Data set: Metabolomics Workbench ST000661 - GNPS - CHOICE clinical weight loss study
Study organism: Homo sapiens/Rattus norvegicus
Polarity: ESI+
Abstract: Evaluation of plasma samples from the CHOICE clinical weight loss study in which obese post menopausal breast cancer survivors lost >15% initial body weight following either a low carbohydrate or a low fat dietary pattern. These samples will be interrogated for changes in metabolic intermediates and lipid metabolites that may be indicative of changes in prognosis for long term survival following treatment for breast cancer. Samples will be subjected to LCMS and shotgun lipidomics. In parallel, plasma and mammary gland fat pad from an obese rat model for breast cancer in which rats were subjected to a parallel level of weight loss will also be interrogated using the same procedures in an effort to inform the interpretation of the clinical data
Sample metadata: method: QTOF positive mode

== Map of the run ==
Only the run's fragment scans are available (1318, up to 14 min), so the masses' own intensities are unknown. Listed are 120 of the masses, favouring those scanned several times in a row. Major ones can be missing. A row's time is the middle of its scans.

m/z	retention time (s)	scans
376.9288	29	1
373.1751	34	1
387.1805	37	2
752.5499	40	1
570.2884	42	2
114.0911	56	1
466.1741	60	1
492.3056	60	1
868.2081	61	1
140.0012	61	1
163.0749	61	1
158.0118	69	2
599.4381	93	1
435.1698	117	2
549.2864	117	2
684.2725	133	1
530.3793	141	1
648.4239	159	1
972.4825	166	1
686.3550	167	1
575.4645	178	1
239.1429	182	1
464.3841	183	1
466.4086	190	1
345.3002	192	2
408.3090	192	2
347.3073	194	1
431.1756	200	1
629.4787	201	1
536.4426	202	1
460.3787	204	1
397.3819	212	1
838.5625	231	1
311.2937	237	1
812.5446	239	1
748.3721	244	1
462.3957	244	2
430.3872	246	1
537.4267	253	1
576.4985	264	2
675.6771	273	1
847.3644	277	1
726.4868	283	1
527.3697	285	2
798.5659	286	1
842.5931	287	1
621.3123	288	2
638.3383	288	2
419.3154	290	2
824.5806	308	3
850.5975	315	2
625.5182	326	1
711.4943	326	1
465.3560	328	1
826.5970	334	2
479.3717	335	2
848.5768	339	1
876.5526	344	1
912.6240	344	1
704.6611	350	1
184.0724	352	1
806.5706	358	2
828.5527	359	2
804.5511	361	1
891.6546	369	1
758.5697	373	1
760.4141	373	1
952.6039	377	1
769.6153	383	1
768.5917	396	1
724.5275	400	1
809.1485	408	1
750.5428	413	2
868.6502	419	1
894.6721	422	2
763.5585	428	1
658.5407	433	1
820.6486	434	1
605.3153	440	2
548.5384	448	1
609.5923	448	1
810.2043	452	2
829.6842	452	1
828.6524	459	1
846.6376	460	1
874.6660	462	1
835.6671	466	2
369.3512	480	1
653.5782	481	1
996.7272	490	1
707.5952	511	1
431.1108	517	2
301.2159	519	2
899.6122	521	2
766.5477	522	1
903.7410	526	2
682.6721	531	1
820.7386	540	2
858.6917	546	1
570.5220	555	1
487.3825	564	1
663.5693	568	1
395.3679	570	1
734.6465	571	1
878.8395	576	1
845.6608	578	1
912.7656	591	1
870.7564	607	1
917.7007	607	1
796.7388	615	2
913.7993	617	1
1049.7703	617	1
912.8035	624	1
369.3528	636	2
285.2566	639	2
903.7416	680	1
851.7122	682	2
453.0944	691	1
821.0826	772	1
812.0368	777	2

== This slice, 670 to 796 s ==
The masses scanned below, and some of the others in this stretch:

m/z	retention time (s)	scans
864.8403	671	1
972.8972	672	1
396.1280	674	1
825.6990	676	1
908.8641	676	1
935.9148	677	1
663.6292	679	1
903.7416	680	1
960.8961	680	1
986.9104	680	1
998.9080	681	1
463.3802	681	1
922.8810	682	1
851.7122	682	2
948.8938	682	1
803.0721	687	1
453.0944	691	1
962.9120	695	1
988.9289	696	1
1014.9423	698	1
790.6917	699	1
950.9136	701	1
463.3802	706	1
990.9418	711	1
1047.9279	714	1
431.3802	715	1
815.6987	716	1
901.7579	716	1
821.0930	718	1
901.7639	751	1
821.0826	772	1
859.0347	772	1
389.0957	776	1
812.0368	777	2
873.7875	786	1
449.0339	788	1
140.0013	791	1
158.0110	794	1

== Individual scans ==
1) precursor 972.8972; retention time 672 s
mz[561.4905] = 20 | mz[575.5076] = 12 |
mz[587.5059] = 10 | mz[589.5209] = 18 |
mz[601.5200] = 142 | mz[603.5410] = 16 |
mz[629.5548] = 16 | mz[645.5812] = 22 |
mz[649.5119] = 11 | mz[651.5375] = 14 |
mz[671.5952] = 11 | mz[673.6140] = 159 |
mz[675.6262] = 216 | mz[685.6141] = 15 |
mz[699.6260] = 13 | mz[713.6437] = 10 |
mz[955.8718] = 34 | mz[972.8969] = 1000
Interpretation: [M+NH4]+ of TG 59:3, C62H114O6 (rule-based lipid annotation).
Peaks: 561.4905 C36H65O4+; 575.5076 C37H67O4+; 587.5059 C38H67O4+; 589.5209 C38H69O4+; 601.5200 C39H69O4+; 629.5548 C41H73O4+; 645.5812 C42H77O4+; 671.5952 C44H79O4+; 673.6140 C44H81O4+; 675.6262 C44H83O4+; 685.6141 C45H81O4+; 699.6260 C46H83O4+; 713.6437 C47H85O4+; 955.8718 C62H115O6+; 972.8969 C62H118NO6+ (precursor)

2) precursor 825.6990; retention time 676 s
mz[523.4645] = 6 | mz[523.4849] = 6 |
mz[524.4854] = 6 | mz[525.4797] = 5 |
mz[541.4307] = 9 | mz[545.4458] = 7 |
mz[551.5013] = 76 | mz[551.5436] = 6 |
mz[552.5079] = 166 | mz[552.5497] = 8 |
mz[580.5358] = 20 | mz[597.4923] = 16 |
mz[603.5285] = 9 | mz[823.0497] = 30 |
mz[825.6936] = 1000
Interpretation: Tentative composition C53H93O6+.

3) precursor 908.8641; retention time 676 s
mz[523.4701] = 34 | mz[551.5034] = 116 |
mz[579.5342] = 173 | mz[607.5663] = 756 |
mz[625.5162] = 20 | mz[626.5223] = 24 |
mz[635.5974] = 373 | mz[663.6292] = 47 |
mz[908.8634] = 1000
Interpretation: triacylglycerol; TG 54:0; C57H110O6; [M+NH4]+. Only the total of carbons and double bonds is known.
Peaks: 523.4701 C33H63O4+; 551.5034 C35H67O4+; 579.5342 C37H71O4+; 607.5663 C39H75O4+; 635.5974 C41H79O4+; 663.6292 C43H83O4+; 908.8634 C57H114NO6+ (precursor)

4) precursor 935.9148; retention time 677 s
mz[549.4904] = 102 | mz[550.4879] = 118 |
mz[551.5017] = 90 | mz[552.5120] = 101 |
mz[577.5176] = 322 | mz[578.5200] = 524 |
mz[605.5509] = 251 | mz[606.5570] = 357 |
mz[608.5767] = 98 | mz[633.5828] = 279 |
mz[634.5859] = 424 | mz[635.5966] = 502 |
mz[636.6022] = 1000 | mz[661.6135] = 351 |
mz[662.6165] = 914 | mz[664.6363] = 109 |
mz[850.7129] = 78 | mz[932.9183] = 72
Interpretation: Tentative composition C59H119N2O5+. This ion alone may not settle the call.

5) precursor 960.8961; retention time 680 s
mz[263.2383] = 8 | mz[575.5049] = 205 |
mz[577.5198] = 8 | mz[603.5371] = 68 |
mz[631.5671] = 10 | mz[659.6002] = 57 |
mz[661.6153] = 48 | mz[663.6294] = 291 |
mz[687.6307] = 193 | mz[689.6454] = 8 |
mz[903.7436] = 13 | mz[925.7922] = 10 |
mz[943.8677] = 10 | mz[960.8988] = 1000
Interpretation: [M+NH4]+ of TG 58:2, C61H114O6 (rule-based lipid annotation). Only the total of carbons and double bonds is known.
Peaks: 575.5049 C37H67O4+; 603.5371 C39H71O4+; 659.6002 C43H79O4+; 661.6153 C43H81O4+; 663.6294 C43H83O4+; 687.6307 C45H83O4+; 960.8988 C61H118NO6+ (precursor)

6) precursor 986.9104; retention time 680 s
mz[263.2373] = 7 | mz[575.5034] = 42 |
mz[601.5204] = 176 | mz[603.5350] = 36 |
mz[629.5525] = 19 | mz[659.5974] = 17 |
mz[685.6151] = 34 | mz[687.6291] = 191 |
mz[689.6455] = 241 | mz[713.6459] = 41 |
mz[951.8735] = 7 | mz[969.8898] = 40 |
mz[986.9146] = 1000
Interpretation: [M+NH4]+ of TG 60:3, C63H116O6 (rule-based lipid annotation).
Peaks: 575.5034 C37H67O4+; 601.5204 C39H69O4+; 603.5350 C39H71O4+; 629.5525 C41H73O4+; 659.5974 C43H79O4+; 685.6151 C45H81O4+; 687.6291 C45H83O4+; 689.6455 C45H85O4+; 713.6459 C47H85O4+; 969.8898 C63H117O6+; 986.9146 C63H120NO6+ (precursor)

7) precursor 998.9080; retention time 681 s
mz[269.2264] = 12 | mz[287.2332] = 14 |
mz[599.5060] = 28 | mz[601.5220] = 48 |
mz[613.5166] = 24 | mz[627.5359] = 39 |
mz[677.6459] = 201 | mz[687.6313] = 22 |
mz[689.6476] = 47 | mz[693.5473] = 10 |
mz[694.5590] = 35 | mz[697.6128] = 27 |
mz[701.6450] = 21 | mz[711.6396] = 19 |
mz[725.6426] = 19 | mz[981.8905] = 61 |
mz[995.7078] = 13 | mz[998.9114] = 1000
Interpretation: [M+NH4]+ of TG 61:4, C64H116O6 (rule-based lipid annotation). Sum composition; the individual chains are not resolved.
Peaks: 269.2264 C20H29+; 599.5060 C39H67O4+; 601.5220 C39H69O4+; 613.5166 C40H69O4+; 627.5359 C41H71O4+; 677.6459 C44H85O4+; 687.6313 C45H83O4+; 689.6476 C45H85O4+; 697.6128 C46H81O4+; 701.6450 C46H85O4+; 725.6426 C48H85O4+; 981.8905 C64H117O6+; 998.9114 C64H120NO6+ (precursor)

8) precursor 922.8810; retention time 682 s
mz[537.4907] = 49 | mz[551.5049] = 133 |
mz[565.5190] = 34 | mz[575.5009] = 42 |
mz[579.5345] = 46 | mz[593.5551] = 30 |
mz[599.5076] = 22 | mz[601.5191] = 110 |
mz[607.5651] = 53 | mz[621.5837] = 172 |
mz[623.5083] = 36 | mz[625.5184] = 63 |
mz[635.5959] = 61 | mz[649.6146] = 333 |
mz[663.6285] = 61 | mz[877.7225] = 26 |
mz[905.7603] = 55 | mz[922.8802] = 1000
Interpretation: Level 3: TG 55:0 | C58H112O6 | [M+NH4]+.
Peaks: 537.4907 C34H65O4+; 551.5049 C35H67O4+; 565.5190 C36H69O4+; 579.5345 C37H71O4+; 593.5551 C38H73O4+; 607.5651 C39H75O4+; 621.5837 C40H77O4+; 635.5959 C41H79O4+; 649.6146 C42H81O4+; 663.6285 C43H83O4+; 922.8802 C58H116NO6+ (precursor)

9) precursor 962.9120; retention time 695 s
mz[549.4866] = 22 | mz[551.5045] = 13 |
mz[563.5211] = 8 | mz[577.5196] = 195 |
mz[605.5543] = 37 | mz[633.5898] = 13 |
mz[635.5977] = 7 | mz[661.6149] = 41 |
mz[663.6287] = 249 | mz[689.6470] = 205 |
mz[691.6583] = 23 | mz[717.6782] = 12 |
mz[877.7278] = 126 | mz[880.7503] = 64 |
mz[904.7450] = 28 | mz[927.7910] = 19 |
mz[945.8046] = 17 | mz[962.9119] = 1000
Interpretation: [M+NH4]+ of TG 58:1, C61H116O6 (rule-based lipid annotation). Sum composition; the individual chains are not resolved.
Peaks: 549.4866 C35H65O4+; 551.5045 C35H67O4+; 577.5196 C37H69O4+; 605.5543 C39H73O4+; 661.6149 C43H81O4+; 663.6287 C43H83O4+; 689.6470 C45H85O4+; 691.6583 C45H87O4+; 717.6782 C47H89O4+; 962.9119 C61H120NO6+ (precursor)

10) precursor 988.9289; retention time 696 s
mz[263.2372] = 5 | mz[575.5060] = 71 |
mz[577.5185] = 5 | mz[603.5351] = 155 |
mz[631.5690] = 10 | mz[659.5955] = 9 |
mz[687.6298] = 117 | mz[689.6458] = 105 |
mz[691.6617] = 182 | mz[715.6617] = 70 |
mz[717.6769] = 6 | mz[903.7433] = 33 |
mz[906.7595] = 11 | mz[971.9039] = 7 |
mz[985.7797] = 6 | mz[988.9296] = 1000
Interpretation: Level 3: TG 60:2 | C63H118O6 | [M+NH4]+. Only the total of carbons and double bonds is known.
Peaks: 575.5060 C37H67O4+; 603.5351 C39H71O4+; 631.5690 C41H75O4+; 659.5955 C43H79O4+; 687.6298 C45H83O4+; 689.6458 C45H85O4+; 691.6617 C45H87O4+; 715.6617 C47H87O4+; 971.9039 C63H119O6+; 988.9296 C63H122NO6+ (precursor)

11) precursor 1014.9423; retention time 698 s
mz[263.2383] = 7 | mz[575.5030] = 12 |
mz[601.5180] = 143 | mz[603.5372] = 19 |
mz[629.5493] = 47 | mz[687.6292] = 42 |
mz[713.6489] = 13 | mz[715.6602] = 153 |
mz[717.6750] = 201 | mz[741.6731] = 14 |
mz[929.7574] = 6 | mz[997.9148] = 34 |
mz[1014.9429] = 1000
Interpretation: triacylglycerol; TG 62:3; C65H120O6; [M+NH4]+.
Peaks: 575.5030 C37H67O4+; 601.5180 C39H69O4+; 603.5372 C39H71O4+; 629.5493 C41H73O4+; 687.6292 C45H83O4+; 713.6489 C47H85O4+; 715.6602 C47H87O4+; 717.6750 C47H89O4+; 741.6731 C49H89O4+; 997.9148 C65H121O6+; 1014.9429 C65H124NO6+ (precursor)

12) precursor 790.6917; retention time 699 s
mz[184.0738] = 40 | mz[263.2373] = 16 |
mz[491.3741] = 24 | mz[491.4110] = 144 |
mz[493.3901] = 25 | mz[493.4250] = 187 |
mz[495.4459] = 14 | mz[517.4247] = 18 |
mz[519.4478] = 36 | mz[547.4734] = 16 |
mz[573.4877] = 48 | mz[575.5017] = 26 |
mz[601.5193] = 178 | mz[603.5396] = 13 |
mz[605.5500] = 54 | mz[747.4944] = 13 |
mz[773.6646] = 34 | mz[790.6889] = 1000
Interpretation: Level 3: TG 46:3 | C49H88O6 | [M+NH4]+.
Peaks: 263.2373 C18H31O+; 491.3741 C30H51O5+; 491.4110 C31H55O4+; 493.3901 C30H53O5+; 493.4250 C31H57O4+; 517.4247 C33H57O4+; 547.4734 C35H63O4+; 573.4877 C37H65O4+; 575.5017 C37H67O4+; 601.5193 C39H69O4+; 603.5396 C39H71O4+; 605.5500 C39H73O4+; 773.6646 C49H89O6+; 790.6889 C49H92NO6+ (precursor)

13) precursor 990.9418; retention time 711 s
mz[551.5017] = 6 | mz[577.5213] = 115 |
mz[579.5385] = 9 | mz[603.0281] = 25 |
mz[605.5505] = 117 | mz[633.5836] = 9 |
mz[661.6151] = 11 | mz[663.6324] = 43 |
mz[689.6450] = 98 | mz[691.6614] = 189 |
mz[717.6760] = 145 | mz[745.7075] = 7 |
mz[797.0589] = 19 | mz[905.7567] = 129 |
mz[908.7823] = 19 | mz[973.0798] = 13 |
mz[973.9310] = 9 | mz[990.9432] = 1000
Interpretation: Lipid: TG 60:1 (C63H120O6, [M+NH4]+). Sum composition; the individual chains are not resolved.
Peaks: 577.5213 C37H69O4+; 579.5385 C37H71O4+; 605.5505 C39H73O4+; 633.5836 C41H77O4+; 661.6151 C43H81O4+; 663.6324 C43H83O4+; 689.6450 C45H85O4+; 691.6614 C45H87O4+; 717.6760 C47H89O4+; 990.9432 C63H124NO6+ (precursor)

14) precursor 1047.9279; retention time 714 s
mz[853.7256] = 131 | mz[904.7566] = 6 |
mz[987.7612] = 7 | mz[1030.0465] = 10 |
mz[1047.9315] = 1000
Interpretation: Tentative composition C67H124NaO6+.

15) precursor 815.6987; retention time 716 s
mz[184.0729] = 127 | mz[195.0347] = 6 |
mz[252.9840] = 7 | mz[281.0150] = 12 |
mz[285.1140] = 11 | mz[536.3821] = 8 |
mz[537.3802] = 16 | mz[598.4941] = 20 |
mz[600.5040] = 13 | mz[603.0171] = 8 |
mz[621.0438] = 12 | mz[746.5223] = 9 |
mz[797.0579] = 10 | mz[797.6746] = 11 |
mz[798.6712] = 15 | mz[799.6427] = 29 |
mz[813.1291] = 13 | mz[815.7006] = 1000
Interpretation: [M+H]+ of SM 42:1;O2, C47H95N2O6P (rule-based lipid annotation). Only the total of carbons and double bonds is known.
Peaks: 184.0729 C5H15NO4P+; 598.4941 C35H69NO4P+; 798.6712 C47H93NO6P+; 815.7006 C47H96N2O6P+ (precursor)

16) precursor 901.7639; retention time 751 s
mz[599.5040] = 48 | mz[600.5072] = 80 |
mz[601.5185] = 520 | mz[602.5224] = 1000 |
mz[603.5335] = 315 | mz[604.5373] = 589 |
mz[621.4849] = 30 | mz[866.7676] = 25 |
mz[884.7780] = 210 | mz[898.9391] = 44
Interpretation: Tentative composition C55H106KO6+. This ion alone may not settle the call.

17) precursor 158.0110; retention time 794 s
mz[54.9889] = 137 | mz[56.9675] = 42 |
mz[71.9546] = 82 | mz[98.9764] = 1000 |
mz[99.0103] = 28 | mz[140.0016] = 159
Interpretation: Reads as inorganic or metal-containing ion. Estimated probability 0.80.

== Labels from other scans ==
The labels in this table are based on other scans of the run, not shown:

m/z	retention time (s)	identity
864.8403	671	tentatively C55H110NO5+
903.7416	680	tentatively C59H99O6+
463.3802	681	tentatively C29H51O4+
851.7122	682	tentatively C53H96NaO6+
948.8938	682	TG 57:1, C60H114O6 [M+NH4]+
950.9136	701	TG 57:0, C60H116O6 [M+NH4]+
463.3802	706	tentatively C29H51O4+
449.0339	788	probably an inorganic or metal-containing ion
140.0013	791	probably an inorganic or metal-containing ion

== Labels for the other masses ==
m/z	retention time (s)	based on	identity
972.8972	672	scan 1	TG 59:3, C62H114O6 [M+NH4]+
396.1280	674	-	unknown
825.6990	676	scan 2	tentatively C53H93O6+
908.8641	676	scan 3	TG 54:0, C57H110O6 [M+NH4]+
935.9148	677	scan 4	tentatively C59H119N2O5+
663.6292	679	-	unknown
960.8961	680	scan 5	TG 58:2, C61H114O6 [M+NH4]+
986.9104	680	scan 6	TG 60:3, C63H116O6 [M+NH4]+
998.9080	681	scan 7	TG 61:4, C64H116O6 [M+NH4]+
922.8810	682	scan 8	TG 55:0, C58H112O6 [M+NH4]+
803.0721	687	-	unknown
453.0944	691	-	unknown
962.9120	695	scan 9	TG 58:1, C61H116O6 [M+NH4]+
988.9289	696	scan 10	TG 60:2, C63H118O6 [M+NH4]+
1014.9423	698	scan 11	TG 62:3, C65H120O6 [M+NH4]+
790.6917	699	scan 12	TG 46:3, C49H88O6 [M+NH4]+
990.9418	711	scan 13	TG 60:1, C63H120O6 [M+NH4]+
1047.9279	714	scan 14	tentatively C67H124NaO6+
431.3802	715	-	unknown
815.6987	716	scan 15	SM 42:1;O2, C47H95N2O6P [M+H]+
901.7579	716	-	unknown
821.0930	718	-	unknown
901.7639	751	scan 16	tentatively C55H106KO6+
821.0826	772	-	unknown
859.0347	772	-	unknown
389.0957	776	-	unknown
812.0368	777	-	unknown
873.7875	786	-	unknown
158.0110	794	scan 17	probably an inorganic or metal-containing ion